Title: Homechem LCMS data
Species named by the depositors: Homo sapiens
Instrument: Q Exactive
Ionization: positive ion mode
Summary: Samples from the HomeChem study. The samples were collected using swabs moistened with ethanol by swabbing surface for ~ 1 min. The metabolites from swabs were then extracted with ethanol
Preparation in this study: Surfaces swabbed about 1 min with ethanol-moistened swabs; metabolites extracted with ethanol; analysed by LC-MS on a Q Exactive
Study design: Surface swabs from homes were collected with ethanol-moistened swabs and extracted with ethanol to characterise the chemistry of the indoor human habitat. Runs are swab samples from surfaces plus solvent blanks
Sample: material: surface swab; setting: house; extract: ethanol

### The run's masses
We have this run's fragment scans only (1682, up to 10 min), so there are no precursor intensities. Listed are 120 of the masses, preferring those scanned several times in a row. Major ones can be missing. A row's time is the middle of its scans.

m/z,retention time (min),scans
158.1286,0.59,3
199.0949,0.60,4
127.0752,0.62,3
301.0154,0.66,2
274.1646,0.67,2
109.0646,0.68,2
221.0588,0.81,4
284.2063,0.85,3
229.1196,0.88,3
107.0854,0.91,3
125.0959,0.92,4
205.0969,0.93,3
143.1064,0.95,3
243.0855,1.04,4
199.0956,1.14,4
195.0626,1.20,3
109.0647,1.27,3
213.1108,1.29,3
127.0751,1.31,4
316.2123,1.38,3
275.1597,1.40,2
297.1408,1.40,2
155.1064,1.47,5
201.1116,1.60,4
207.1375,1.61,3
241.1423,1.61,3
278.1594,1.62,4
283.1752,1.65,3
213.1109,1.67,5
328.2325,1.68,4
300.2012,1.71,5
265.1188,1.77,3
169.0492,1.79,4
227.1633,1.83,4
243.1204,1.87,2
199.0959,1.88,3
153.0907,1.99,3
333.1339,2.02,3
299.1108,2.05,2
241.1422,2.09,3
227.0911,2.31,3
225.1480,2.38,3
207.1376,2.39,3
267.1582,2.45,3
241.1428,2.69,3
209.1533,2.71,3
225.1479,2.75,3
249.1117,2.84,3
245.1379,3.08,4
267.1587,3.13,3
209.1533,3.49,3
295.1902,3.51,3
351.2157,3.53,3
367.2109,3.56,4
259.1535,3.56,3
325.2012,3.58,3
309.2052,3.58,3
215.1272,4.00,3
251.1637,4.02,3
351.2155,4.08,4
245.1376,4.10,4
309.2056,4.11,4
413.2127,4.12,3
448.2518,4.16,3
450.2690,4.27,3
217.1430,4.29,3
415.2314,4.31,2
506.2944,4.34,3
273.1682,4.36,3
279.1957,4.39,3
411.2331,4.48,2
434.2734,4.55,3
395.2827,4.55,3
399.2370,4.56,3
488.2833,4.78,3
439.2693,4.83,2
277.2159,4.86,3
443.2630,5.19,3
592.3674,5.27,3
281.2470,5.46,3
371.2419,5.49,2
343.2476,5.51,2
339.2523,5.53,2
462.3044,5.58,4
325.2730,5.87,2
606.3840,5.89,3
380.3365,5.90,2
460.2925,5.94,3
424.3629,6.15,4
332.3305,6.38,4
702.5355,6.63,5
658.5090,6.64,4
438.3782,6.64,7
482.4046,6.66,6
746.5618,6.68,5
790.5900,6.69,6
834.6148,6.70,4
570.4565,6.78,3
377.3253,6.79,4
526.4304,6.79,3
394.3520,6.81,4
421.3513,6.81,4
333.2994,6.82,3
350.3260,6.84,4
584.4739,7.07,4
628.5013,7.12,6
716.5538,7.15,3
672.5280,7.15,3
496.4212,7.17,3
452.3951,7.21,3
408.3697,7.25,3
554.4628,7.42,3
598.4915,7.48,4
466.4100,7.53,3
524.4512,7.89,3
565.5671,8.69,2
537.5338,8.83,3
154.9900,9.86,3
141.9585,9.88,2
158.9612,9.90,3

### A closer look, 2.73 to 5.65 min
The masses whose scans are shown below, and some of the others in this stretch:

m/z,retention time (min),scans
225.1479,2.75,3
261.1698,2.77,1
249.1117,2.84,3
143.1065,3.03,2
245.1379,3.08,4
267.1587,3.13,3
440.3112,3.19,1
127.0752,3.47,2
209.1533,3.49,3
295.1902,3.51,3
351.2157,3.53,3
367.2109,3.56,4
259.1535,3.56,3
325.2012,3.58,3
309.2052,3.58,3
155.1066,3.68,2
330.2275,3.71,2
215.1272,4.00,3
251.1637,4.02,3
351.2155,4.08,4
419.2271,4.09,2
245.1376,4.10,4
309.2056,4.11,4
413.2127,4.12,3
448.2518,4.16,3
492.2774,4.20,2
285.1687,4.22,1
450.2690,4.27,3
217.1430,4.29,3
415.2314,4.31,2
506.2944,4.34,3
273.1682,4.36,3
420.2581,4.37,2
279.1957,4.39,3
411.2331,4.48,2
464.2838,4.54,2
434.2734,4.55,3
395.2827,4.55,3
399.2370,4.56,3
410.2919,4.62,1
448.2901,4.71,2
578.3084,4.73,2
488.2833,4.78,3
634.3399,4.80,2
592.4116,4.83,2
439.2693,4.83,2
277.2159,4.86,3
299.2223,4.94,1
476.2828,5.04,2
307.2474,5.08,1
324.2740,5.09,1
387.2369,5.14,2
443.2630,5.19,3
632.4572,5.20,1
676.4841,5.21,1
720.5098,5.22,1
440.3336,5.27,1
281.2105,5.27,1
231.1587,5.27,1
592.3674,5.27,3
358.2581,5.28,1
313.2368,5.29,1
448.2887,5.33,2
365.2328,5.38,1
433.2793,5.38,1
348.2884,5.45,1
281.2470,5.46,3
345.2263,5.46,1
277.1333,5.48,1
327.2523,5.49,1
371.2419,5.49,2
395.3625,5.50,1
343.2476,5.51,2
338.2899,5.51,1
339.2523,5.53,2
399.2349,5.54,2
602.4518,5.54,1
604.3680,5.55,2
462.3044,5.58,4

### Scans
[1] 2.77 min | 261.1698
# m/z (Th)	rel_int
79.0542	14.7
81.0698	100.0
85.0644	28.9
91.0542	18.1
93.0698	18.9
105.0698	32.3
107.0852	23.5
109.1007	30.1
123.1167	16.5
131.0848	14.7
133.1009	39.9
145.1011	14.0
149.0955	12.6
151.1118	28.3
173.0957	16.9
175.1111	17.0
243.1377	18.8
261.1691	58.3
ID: Ion formula probably C13H25O5+. This ion alone may not settle the call.
Annotated peaks:
- 79.0542 = C6H7+
- 81.0698 = C6H9+
- 85.0644 = C5H9O+
- 91.0542 = C7H7+
- 93.0698 = C7H9+
- 105.0698 = C8H9+
- 107.0852 = C8H11+
- 109.1007 = C8H13+
- 123.1167 = C9H15+
- 131.0848 = C10H11+
- 133.1009 = C10H13+
- 145.1011 = C11H13+
- 149.0955 = C10H13O+
- 151.1118 = C10H15O+
- 173.0957 = C12H13O+
- 175.1111 = C12H15O+
- 261.1691 = precursor

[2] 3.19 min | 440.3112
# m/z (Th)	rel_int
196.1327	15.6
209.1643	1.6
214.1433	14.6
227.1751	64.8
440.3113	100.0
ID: Tentative formulas, best first: C23H42N3O5+, score 0.83. Top candidate: [M+H]+ of C23H41N3O5. If C23H42N3O5+: fragments: 227.1751 C12H23N2O2+, 214.1433 C11H20NO3+, 196.1327 C11H18NO2+.

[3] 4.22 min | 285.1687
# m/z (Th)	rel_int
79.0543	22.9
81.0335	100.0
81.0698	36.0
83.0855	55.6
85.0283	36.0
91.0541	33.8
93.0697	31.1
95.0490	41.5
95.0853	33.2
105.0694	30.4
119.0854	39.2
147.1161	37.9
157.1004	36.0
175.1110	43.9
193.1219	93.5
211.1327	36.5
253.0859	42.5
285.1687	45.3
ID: Likely formula C15H24O5 ([M+H]+, ion C15H25O5+).
Annotated peaks:
- 79.0543 = C6H7+
- 81.0335 = C5H5O+
- 81.0698 = C6H9+
- 83.0855 = C6H11+
- 85.0283 = C4H5O2+
- 91.0541 = C7H7+
- 93.0697 = C7H9+
- 95.0490 = C6H7O+
- 95.0853 = C7H11+
- 105.0694 = C8H9+
- 119.0854 = C9H11+
- 147.1161 = C11H15+
- 157.1004 = C12H13+
- 175.1110 = C12H15O+
- 193.1219 = C12H17O2+ (loss of C3H8O3)
- 211.1327 = C12H19O3+ (loss of C3H6O2)
- 285.1687 = precursor
Ranked candidates for C15H24O5 [M+H]+:
- 0.11 O=C(CCCCCCCc1ccco1)OCC(O)CO (in silico)
- 0.10 CCC=CCC1C(=O)CCC1CC(=O)OCC(O)CO
- 0.79 not listed

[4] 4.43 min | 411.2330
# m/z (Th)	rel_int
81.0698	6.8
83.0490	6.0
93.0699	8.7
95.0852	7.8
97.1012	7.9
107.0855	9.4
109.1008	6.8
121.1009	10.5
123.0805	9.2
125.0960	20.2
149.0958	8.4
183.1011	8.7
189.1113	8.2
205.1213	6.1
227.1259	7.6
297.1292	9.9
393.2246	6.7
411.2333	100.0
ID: Tentative formulas, best first: C17H35N2O9+, score 0.67; C20H36NaO7+, score 0.28. Top candidate: [M+H]+ of C17H34N2O9. If C17H35N2O9+: peaks explained: 297.1292 C10H21N2O8+, 205.1213 C13H17O2+, 189.1113 C9H17O4+, 183.1011 C10H15O3+, 149.0958 C10H13O+, 125.0960 C8H13O+, 123.0805 C8H11O+, 121.1009 C9H13+, 109.1008 C8H13+, 107.0855 C8H11+, 97.1012 C7H13+, 95.0852 C7H11+, 93.0699 C7H9+, 83.0490 C5H7O+, 81.0698 C6H9+.

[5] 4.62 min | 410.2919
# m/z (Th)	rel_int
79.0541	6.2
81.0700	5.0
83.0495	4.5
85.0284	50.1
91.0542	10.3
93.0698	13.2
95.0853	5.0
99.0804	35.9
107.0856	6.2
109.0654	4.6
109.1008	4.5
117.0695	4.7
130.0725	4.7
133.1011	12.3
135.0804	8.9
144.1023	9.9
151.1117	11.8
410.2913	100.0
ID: Tentative formulas, best first: C20H44NO5S+, score 0.14. Small ions: 151.1117 C10H15O+, 144.1023 C7H14NO2+, 135.0804 C9H11O+, 133.1011 C10H13+, 117.0695 C9H9+, 109.1008 C8H13+, 107.0856 C8H11+, 99.0804 C6H11O+, 95.0853 C7H11+, 93.0698 C7H9+, 91.0542 C7H7+, 85.0284 C4H5O2+, 83.0495 C5H7O+, 81.0700 C6H9+, 79.0541 C6H7+. Possible markers: 91.0542 (benzyl or tropylium).

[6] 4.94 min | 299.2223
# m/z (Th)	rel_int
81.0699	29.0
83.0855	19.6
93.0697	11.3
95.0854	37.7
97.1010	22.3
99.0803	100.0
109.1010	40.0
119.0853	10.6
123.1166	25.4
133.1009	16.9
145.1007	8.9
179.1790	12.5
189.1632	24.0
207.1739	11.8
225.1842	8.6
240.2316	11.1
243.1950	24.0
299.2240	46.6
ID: Ion formula probably C17H31O4+. This ion alone may not settle the call.
Annotated peaks:
- 81.0699 = C6H9+
- 83.0855 = C6H11+
- 93.0697 = C7H9+
- 95.0854 = C7H11+
- 97.1010 = C7H13+
- 99.0803 = C6H11O+
- 109.1010 = C8H13+
- 119.0853 = C9H11+
- 123.1166 = C9H15+
- 133.1009 = C10H13+
- 145.1007 = C11H13+
- 179.1790 = C13H23+
- 189.1632 = C14H21+
- 207.1739 = C14H23O+ (loss of C3H8O3)
- 225.1842 = C14H25O2+ (loss of C3H6O2)
- 243.1950 = C14H27O3+ (loss of C3H4O)
- 299.2240 = precursor

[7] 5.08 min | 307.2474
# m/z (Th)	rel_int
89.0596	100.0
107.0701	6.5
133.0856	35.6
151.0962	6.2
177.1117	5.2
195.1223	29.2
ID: Likely CCCCCCCCOCCOCCOCCOCCO (C16H34O5, [M+H]+). Class: Organooxygen compounds.
Annotated peaks:
- 89.0596 = C4H9O2+
- 107.0701 = C4H11O3+
- 133.0856 = C6H13O3+
- 151.0962 = C6H15O4+
- 177.1117 = C8H17O4+
- 195.1223 = C8H19O5+
Ranked candidates for C16H34O5 [M+H]+:
- 0.80 CCCCCCCCOCCOCCOCCOCCO
- 0.20 not listed

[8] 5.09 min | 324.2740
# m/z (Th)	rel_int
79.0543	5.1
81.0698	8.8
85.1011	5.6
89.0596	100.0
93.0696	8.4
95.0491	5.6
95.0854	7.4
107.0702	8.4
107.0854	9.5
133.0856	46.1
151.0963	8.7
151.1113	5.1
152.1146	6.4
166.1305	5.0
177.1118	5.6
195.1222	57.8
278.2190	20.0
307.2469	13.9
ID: Elutes with scan 7, and the two masses fit one molecule, C16H34O5, as [M+H]+ there and [M+NH4]+ here. Tentatively CCCCCCCCOCCOCCOCCOCCO (C16H34O5, [M+NH4]+). Class: Organooxygen compounds.
Annotated peaks:
- 79.0543 = C6H7+
- 81.0698 = C6H9+
- 85.1011 = C6H13+
- 89.0596 = C4H9O2+
- 93.0696 = C7H9+
- 95.0491 = C6H7O+
- 95.0854 = C7H11+
- 107.0702 = C4H11O3+
- 107.0854 = C8H11+
- 133.0856 = C6H13O3+
- 151.0963 = C6H15O4+
- 151.1113 = C10H15O+
- 177.1118 = C8H17O4+
- 195.1222 = C8H19O5+
- 307.2469 = C16H35O5+ (loss of NH3)
Ranked candidates for C16H34O5 [M+NH4]+:
- 0.68 CCCCCCCCOCCOCCOCCOCCO
- 0.32 not listed

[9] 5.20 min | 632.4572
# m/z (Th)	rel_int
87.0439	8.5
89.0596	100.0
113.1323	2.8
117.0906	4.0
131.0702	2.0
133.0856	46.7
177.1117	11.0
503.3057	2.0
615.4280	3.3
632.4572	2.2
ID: Tentatively CCCCCCCCOCCOCCOCCOCCOCCOCCOCCOCCOCCOCCOCCO (C30H62O12, [M+NH4]+). Class: Organooxygen compounds.
Annotated peaks:
- 87.0439 = C4H7O2+
- 89.0596 = C4H9O2+
- 133.0856 = C6H13O3+
- 177.1117 = C8H17O4+
- 632.4572 = precursor
Ranked candidates for C30H62O12 [M+NH4]+:
- 0.61 CCCCCCCCOCCOCCOCCOCCOCCOCCOCCOCCOCCOCCOCCO
- 0.39 not listed

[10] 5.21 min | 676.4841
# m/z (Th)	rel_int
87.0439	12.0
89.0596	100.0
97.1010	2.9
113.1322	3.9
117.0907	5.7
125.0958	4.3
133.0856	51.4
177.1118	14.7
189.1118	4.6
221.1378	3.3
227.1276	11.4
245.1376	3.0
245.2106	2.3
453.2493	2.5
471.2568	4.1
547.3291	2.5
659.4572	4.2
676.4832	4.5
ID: Tentatively CCCCCCCCOCCOCCOCCOCCOCCOCCOCCOCCOCCOCCOCCOCCO (C32H66O13, [M+NH4]+). Class: Organooxygen compounds.
Annotated peaks:
- 87.0439 = C4H7O2+
- 89.0596 = C4H9O2+
- 117.0907 = C6H13O2+
- 125.0958 = C8H13O+
- 133.0856 = C6H13O3+
- 177.1118 = C8H17O4+
- 189.1118 = C9H17O4+
- 227.1276 = C12H19O4+
- 659.4572 = C32H67O13+ (loss of NH3)
- 676.4832 = precursor
Ranked candidates for C32H66O13 [M+NH4]+:
- 0.60 CCCCCCCCOCCOCCOCCOCCOCCOCCOCCOCCOCCOCCOCCOCCO
- 0.40 not listed

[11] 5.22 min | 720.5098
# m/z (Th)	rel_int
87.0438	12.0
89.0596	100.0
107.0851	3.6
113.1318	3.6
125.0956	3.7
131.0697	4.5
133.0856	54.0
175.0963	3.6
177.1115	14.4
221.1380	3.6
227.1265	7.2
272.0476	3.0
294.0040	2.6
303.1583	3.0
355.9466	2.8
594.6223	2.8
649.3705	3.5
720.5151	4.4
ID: Small ions: 133.0856 C6H13O3+, 89.0596 C4H9O2+, 87.0438 C4H7O2+. Possible markers: 133.0856 (polyethylene glycol unit), 89.0596 (polyethylene glycol unit).

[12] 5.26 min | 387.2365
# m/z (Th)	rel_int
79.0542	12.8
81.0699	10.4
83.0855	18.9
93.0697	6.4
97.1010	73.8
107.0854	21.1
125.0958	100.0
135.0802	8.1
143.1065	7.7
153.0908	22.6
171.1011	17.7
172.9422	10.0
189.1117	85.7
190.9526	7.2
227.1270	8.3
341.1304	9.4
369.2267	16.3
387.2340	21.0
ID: The ion is C20H35O7+. This scan alone may not settle the call.
Annotated peaks:
- 79.0542 = C6H7+
- 81.0699 = C6H9+
- 83.0855 = C6H11+
- 93.0697 = C7H9+
- 97.1010 = C7H13+
- 107.0854 = C8H11+
- 125.0958 = C8H13O+
- 135.0802 = C9H11O+
- 143.1065 = C8H15O2+
- 153.0908 = C9H13O2+
- 171.1011 = C9H15O3+
- 189.1117 = C9H17O4+
- 227.1270 = C12H19O4+
- 369.2267 = C20H33O6+ (loss of H2O)
- 387.2340 = precursor

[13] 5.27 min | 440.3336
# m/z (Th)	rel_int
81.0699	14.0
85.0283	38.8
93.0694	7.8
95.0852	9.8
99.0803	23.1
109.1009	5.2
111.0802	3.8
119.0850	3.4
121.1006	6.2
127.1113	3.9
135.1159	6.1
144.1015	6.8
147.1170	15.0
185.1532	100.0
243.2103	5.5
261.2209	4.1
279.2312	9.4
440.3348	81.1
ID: Small ions: 147.1170 C11H15+, 144.1015 C7H14NO2+, 135.1159 C10H15+, 121.1006 C9H13+, 109.1009 C8H13+, 99.0803 C6H11O+, 95.0852 C7H11+, 93.0694 C7H9+, 85.0283 C4H5O2+, 81.0699 C6H9+.

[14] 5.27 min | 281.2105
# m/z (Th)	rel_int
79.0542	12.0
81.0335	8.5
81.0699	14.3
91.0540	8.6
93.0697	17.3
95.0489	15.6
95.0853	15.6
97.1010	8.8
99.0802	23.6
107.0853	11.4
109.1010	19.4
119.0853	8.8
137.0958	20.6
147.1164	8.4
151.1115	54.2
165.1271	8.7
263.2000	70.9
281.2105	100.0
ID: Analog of 8-[3-oxo-2-[(E)-pent-2-enyl]cyclopenten-1-yl]octanoic acid (CCC=CCC1=C(CCCCCCCC(=O)O)CCC1=O); mass difference -12.0000, -C. 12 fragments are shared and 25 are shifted. That gives C17H28O3 ([M+H]+). The scaffold is a hypothesis.
Annotated peaks:
- 79.0542 = C6H7+
- 81.0699 = C6H9+
- 91.0540 = C7H7+
- 93.0697 = C7H9+
- 95.0489 = C6H7O+
- 95.0853 = C7H11+
- 97.1010 = C7H13+
- 107.0853 = C8H11+
- 109.1010 = C8H13+
- 119.0853 = C9H11+
- 137.0958 = C9H13O+
- 147.1164 = C11H15+
- 151.1115 = C10H15O+
- 165.1271 = C11H17O+
- 263.2000 = C17H27O2+ (loss of H2O)
- 281.2105 = precursor

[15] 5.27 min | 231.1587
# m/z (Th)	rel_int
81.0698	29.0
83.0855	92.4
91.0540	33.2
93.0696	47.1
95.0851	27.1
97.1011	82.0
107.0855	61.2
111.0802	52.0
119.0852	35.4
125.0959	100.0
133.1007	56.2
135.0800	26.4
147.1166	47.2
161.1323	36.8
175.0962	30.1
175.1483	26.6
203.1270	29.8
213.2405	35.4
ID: Likely formula C12H22O4 ([M+H]+, ion C12H23O4+).
Annotated peaks:
- 81.0698 = C6H9+
- 83.0855 = C6H11+
- 91.0540 = C7H7+
- 93.0696 = C7H9+
- 95.0851 = C7H11+
- 97.1011 = C7H13+
- 107.0855 = C8H11+
- 111.0802 = C7H11O+
- 119.0852 = C9H11+
- 125.0959 = C8H13O+
- 133.1007 = C10H13+
- 135.0800 = C9H11O+
- 147.1166 = C11H15+
- 175.0962 = C8H15O4+ (loss of C4H8)
- 203.1270 = C10H19O4+ (loss of C2H4)

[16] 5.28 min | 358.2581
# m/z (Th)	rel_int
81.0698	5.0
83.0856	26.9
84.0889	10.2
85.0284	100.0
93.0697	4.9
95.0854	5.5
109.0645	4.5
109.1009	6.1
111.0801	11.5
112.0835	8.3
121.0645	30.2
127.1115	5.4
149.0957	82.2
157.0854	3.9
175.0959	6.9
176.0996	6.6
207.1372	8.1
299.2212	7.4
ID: Level 3: CAR 12:1;O | C19H35NO5 | [M+H]+.
Annotated peaks:
- 81.0698 = C6H9+
- 83.0856 = C6H11+
- 85.0284 = C4H5O2+
- 93.0697 = C7H9+
- 95.0854 = C7H11+
- 109.0645 = C7H9O+
- 109.1009 = C8H13+
- 111.0801 = C7H11O+
- 121.0645 = C8H9O+
- 127.1115 = C8H15O+
- 149.0957 = C10H13O+
- 175.0959 = C8H15O4+
- 299.2212 = C17H31O4+ (loss of C2H5NO)

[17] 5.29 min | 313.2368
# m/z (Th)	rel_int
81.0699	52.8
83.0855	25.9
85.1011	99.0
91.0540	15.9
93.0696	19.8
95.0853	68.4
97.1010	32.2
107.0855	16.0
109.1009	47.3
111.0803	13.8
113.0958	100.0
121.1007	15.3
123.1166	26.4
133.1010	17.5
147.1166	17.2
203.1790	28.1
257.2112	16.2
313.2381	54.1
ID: Likely formula C18H32O4 ([M+H]+, ion C18H33O4+).
Annotated peaks:
- 81.0699 = C6H9+
- 83.0855 = C6H11+
- 85.1011 = C6H13+
- 91.0540 = C7H7+
- 93.0696 = C7H9+
- 95.0853 = C7H11+
- 97.1010 = C7H13+
- 107.0855 = C8H11+
- 109.1009 = C8H13+
- 111.0803 = C7H11O+
- 113.0958 = C7H13O+
- 121.1007 = C9H13+
- 123.1166 = C9H15+
- 133.1010 = C10H13+
- 147.1166 = C11H15+
- 203.1790 = C15H23+
- 257.2112 = C15H29O3+ (loss of C3H4O)
- 313.2381 = precursor

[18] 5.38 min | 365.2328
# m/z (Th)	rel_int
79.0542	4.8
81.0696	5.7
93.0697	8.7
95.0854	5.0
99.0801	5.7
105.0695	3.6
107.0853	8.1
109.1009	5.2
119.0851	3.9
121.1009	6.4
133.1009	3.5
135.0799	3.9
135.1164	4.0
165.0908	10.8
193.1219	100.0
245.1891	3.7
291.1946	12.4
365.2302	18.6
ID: The ion is C21H33O5+.
Annotated peaks:
- 79.0542 = C6H7+
- 81.0696 = C6H9+
- 93.0697 = C7H9+
- 95.0854 = C7H11+
- 99.0801 = C6H11O+
- 107.0853 = C8H11+
- 109.1009 = C8H13+
- 121.1009 = C9H13+
- 165.0908 = C10H13O2+
- 193.1219 = C12H17O2+
- 291.1946 = C18H27O3+ (loss of C3H6O2)
- 365.2302 = precursor

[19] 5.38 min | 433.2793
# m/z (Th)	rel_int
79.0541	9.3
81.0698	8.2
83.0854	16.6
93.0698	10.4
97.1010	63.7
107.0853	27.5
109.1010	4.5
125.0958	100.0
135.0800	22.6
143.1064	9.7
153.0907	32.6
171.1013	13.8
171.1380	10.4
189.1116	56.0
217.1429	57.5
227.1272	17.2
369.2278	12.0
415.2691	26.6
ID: Ion formula probably C22H41O8+.
Annotated peaks:
- 79.0541 = C6H7+
- 81.0698 = C6H9+
- 83.0854 = C6H11+
- 93.0698 = C7H9+
- 97.1010 = C7H13+
- 107.0853 = C8H11+
- 109.1010 = C8H13+
- 125.0958 = C8H13O+
- 135.0800 = C9H11O+
- 143.1064 = C8H15O2+
- 153.0907 = C9H13O2+
- 171.1013 = C9H15O3+
- 171.1380 = C10H19O2+
- 189.1116 = C9H17O4+
- 217.1429 = C11H21O4+
- 227.1272 = C12H19O4+
- 369.2278 = C20H33O6+
- 415.2691 = C22H39O7+ (loss of H2O)

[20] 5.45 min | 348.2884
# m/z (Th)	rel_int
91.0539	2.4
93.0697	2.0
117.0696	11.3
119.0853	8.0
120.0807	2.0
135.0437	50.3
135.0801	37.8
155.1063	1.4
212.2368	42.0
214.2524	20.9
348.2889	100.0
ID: The ion is C22H38NO2+.
Annotated peaks:
- 91.0539 = C7H7+
- 93.0697 = C7H9+
- 117.0696 = C9H9+
- 119.0853 = C9H11+
- 135.0437 = C8H7O2+
- 135.0801 = C9H11O+
- 212.2368 = C14H30N+
- 214.2524 = C14H32N+
- 348.2889 = precursor

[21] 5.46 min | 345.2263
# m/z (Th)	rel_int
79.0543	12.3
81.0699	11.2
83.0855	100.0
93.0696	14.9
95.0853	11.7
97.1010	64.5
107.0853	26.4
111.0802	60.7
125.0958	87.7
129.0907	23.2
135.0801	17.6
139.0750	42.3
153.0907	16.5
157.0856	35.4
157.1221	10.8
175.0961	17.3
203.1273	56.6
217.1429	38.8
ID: Likely formula C18H32O6 ([M+H]+, ion C18H33O6+). Class: Fatty Acyls.
Annotated peaks:
- 79.0543 = C6H7+
- 81.0699 = C6H9+
- 83.0855 = C6H11+
- 93.0696 = C7H9+
- 95.0853 = C7H11+
- 97.1010 = C7H13+
- 107.0853 = C8H11+
- 111.0802 = C7H11O+
- 125.0958 = C8H13O+
- 129.0907 = C7H13O2+
- 135.0801 = C9H11O+
- 139.0750 = C8H11O2+
- 153.0907 = C9H13O2+
- 157.0856 = C8H13O3+
- 157.1221 = C9H17O2+
- 175.0961 = C8H15O4+
- 203.1273 = C10H19O4+
- 217.1429 = C11H21O4+

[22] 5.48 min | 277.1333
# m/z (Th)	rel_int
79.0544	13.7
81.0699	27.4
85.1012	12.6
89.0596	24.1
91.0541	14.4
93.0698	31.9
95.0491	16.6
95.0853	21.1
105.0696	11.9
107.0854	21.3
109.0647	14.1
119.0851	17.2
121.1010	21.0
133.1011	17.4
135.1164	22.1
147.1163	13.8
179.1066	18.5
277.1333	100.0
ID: Small ions: 147.1163 C11H15+, 135.1164 C10H15+, 133.1011 C10H13+, 121.1010 C9H13+, 119.0851 C9H11+, 107.0854 C8H11+, 105.0696 C8H9+, 95.0853 C7H11+, 93.0698 C7H9+, 91.0541 C7H7+, 85.1012 C6H13+, 81.0699 C6H9+, 79.0544 C6H7+. Possible markers: 91.0541 (benzyl or tropylium).

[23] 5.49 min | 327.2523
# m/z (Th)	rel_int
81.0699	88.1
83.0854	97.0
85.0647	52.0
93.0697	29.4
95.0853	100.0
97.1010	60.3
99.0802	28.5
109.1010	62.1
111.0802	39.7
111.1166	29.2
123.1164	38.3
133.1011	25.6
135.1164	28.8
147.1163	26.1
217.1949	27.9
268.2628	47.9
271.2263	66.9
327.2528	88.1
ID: The ion is C19H35O4+.
Annotated peaks:
- 81.0699 = C6H9+
- 83.0854 = C6H11+
- 85.0647 = C5H9O+
- 93.0697 = C7H9+
- 95.0853 = C7H11+
- 97.1010 = C7H13+
- 99.0802 = C6H11O+
- 109.1010 = C8H13+
- 111.0802 = C7H11O+
- 111.1166 = C8H15+
- 123.1164 = C9H15+
- 133.1011 = C10H13+
- 135.1164 = C10H15+
- 147.1163 = C11H15+
- 217.1949 = C16H25+
- 271.2263 = C16H31O3+ (loss of C3H4O)
- 327.2528 = precursor

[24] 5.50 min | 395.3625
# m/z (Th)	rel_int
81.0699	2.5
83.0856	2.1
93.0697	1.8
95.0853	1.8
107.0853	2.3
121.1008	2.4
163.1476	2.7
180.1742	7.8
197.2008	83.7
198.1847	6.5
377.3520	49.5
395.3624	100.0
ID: Ion formula probably C24H47N2O2+.
Annotated peaks:
- 180.1742 = C12H22N+
- 197.2008 = C12H25N2+
- 198.1847 = C12H24NO+
- 377.3520 = C24H45N2O+ (loss of H2O)
- 395.3624 = precursor

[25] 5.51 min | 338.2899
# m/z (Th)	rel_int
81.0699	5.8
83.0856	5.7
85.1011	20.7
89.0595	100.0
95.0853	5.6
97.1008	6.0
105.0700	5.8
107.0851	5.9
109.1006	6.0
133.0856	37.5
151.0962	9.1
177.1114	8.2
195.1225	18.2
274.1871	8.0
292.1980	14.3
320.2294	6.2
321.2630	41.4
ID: Likely formula C17H36O5 ([M+NH4]+, ion C17H40NO5+). Class: Organooxygen compounds.
Annotated peaks:
- 81.0699 = C6H9+
- 83.0856 = C6H11+
- 85.1011 = C6H13+
- 95.0853 = C7H11+
- 97.1008 = C7H13+
- 105.0700 = C8H9+
- 107.0851 = C8H11+
- 109.1006 = C8H13+
- 151.0962 = C6H15O4+
- 195.1225 = C8H19O5+
- 321.2630 = C17H37O5+ (loss of NH3)
Ranked candidates for C17H36O5 [M+NH4]+:
- 0.34 2-[2-[2-(2-nonoxyethoxy)ethoxy]ethoxy]ethanol, CCCCCCCCCOCCOCCOCCOCCO
- 0.06 2-[2-[2-[2-(7-methyloctoxy)ethoxy]ethoxy]ethoxy]ethanol, CC(C)CCCCCCOCCOCCOCCOCCO
- 0.60 not listed

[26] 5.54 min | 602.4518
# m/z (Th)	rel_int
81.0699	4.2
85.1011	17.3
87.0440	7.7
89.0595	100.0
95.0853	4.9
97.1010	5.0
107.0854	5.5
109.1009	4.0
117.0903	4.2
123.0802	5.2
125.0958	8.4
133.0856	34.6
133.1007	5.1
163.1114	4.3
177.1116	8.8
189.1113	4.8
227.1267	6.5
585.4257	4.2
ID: Small ions: 133.1007 C10H13+, 133.0856 C6H13O3+, 125.0958 C8H13O+, 123.0802 C8H11O+, 107.0854 C8H11+, 97.1010 C7H13+, 89.0595 C4H9O2+, 87.0440 C4H7O2+, 85.1011 C6H13+. Possible markers: 133.0856 (polyethylene glycol unit), 89.0595 (polyethylene glycol unit).

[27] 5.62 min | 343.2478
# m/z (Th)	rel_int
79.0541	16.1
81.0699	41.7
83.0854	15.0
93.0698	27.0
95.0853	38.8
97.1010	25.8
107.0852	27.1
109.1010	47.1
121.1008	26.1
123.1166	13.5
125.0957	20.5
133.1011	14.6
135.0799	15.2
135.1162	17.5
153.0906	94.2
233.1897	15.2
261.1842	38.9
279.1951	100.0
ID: Likely formula C19H34O5 ([M+H]+, ion C19H35O5+). Class: Fatty Acyls.
Annotated peaks:
- 79.0541 = C6H7+
- 81.0699 = C6H9+
- 83.0854 = C6H11+
- 93.0698 = C7H9+
- 95.0853 = C7H11+
- 97.1010 = C7H13+
- 107.0852 = C8H11+
- 109.1010 = C8H13+
- 121.1008 = C9H13+
- 123.1166 = C9H15+
- 125.0957 = C8H13O+
- 133.1011 = C10H13+
- 135.0799 = C9H11O+
- 135.1162 = C10H15+
- 153.0906 = C9H13O2+
- 233.1897 = C16H25O+
- 261.1842 = C17H25O2+
- 279.1951 = C17H27O3+

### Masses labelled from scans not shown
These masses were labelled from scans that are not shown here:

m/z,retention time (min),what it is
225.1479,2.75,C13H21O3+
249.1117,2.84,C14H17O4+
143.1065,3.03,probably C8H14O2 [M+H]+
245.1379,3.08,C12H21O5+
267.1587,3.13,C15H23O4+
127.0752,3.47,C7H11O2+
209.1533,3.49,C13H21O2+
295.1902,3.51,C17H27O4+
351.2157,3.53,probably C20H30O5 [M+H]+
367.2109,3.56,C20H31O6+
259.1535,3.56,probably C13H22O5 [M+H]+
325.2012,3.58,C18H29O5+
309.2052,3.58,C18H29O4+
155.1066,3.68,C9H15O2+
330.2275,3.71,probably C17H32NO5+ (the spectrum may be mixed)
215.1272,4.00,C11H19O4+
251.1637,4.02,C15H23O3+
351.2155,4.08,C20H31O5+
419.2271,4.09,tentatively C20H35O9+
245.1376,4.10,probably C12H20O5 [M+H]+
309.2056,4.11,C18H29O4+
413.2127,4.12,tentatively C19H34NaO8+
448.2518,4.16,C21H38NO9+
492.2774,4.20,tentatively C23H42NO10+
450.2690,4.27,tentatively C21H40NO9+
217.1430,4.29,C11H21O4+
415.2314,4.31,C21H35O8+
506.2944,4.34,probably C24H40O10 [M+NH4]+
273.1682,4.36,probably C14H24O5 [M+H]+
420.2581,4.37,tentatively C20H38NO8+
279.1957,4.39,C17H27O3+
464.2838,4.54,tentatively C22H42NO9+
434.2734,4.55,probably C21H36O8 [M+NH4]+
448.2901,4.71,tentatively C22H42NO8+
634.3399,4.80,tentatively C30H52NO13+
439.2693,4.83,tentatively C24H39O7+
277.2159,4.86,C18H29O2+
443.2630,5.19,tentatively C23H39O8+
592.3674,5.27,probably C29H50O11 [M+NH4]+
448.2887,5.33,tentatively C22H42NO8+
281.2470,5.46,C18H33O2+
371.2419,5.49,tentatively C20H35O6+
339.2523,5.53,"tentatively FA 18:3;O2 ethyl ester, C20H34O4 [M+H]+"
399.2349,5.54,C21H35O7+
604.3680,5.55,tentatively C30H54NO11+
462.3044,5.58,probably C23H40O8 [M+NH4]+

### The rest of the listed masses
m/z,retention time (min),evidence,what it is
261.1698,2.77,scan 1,tentatively C13H25O5+
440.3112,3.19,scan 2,unlabelled
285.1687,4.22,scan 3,probably C15H24O5 [M+H]+
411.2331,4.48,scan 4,unlabelled
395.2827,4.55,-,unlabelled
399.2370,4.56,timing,probably [M+H-H2O]+ of the molecule that gives 434.2734 (C21H36O8)
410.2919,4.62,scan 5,unlabelled
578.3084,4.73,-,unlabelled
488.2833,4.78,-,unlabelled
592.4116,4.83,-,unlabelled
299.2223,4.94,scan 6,tentatively C17H31O4+
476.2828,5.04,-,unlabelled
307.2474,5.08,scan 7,"likely CCCCCCCCOCCOCCOCCOCCO, C16H34O5 [M+H]+, usually a lab contaminant"
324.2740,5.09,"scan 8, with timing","probably [M+NH4]+ of the molecule that gives 307.2474 (likely CCCCCCCCOCCOCCOCCOCCO), usually a lab contaminant"
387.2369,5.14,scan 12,probably C20H35O7+
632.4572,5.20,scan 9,"tentatively CCCCCCCCOCCOCCOCCOCCOCCOCCOCCOCCOCCOCCOCCO, C30H62O12 [M+NH4]+, usually a lab contaminant"
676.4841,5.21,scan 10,"tentatively CCCCCCCCOCCOCCOCCOCCOCCOCCOCCOCCOCCOCCOCCOCCO, C32H66O13 [M+NH4]+, usually a lab contaminant"
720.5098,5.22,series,"likely an ethoxylated polymer, one of a series with steps of C2H4O"
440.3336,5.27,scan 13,unlabelled
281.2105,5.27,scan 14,probably C17H28O3 [M+H]+
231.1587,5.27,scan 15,probably C12H22O4 [M+H]+
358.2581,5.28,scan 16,"CAR 12:1;O, C19H35NO5 [M+H]+"
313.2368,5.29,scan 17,probably C18H32O4 [M+H]+
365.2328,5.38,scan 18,C21H33O5+
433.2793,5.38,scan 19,tentatively C22H41O8+
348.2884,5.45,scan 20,C22H38NO2+
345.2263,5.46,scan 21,probably C18H32O6 [M+H]+
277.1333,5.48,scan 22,unlabelled
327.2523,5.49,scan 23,C19H35O4+
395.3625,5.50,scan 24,tentatively C24H47N2O2+
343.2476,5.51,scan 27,probably C19H34O5 [M+H]+
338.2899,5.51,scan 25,probably C17H36O5 [M+NH4]+
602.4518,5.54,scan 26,unlabelled

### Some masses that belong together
- At 4.55 min, 2 masses probably come from one molecule, C21H36O8: 434.2734 [M+NH4]+ and 399.2370 [M+H-H2O]+.
- At 5.08 min, 2 masses probably come from one molecule, likely CCCCCCCCOCCOCCOCCOCCO (C16H34O5), usually a lab contaminant: 307.2474 [M+H]+ and 324.2740 [M+NH4]+.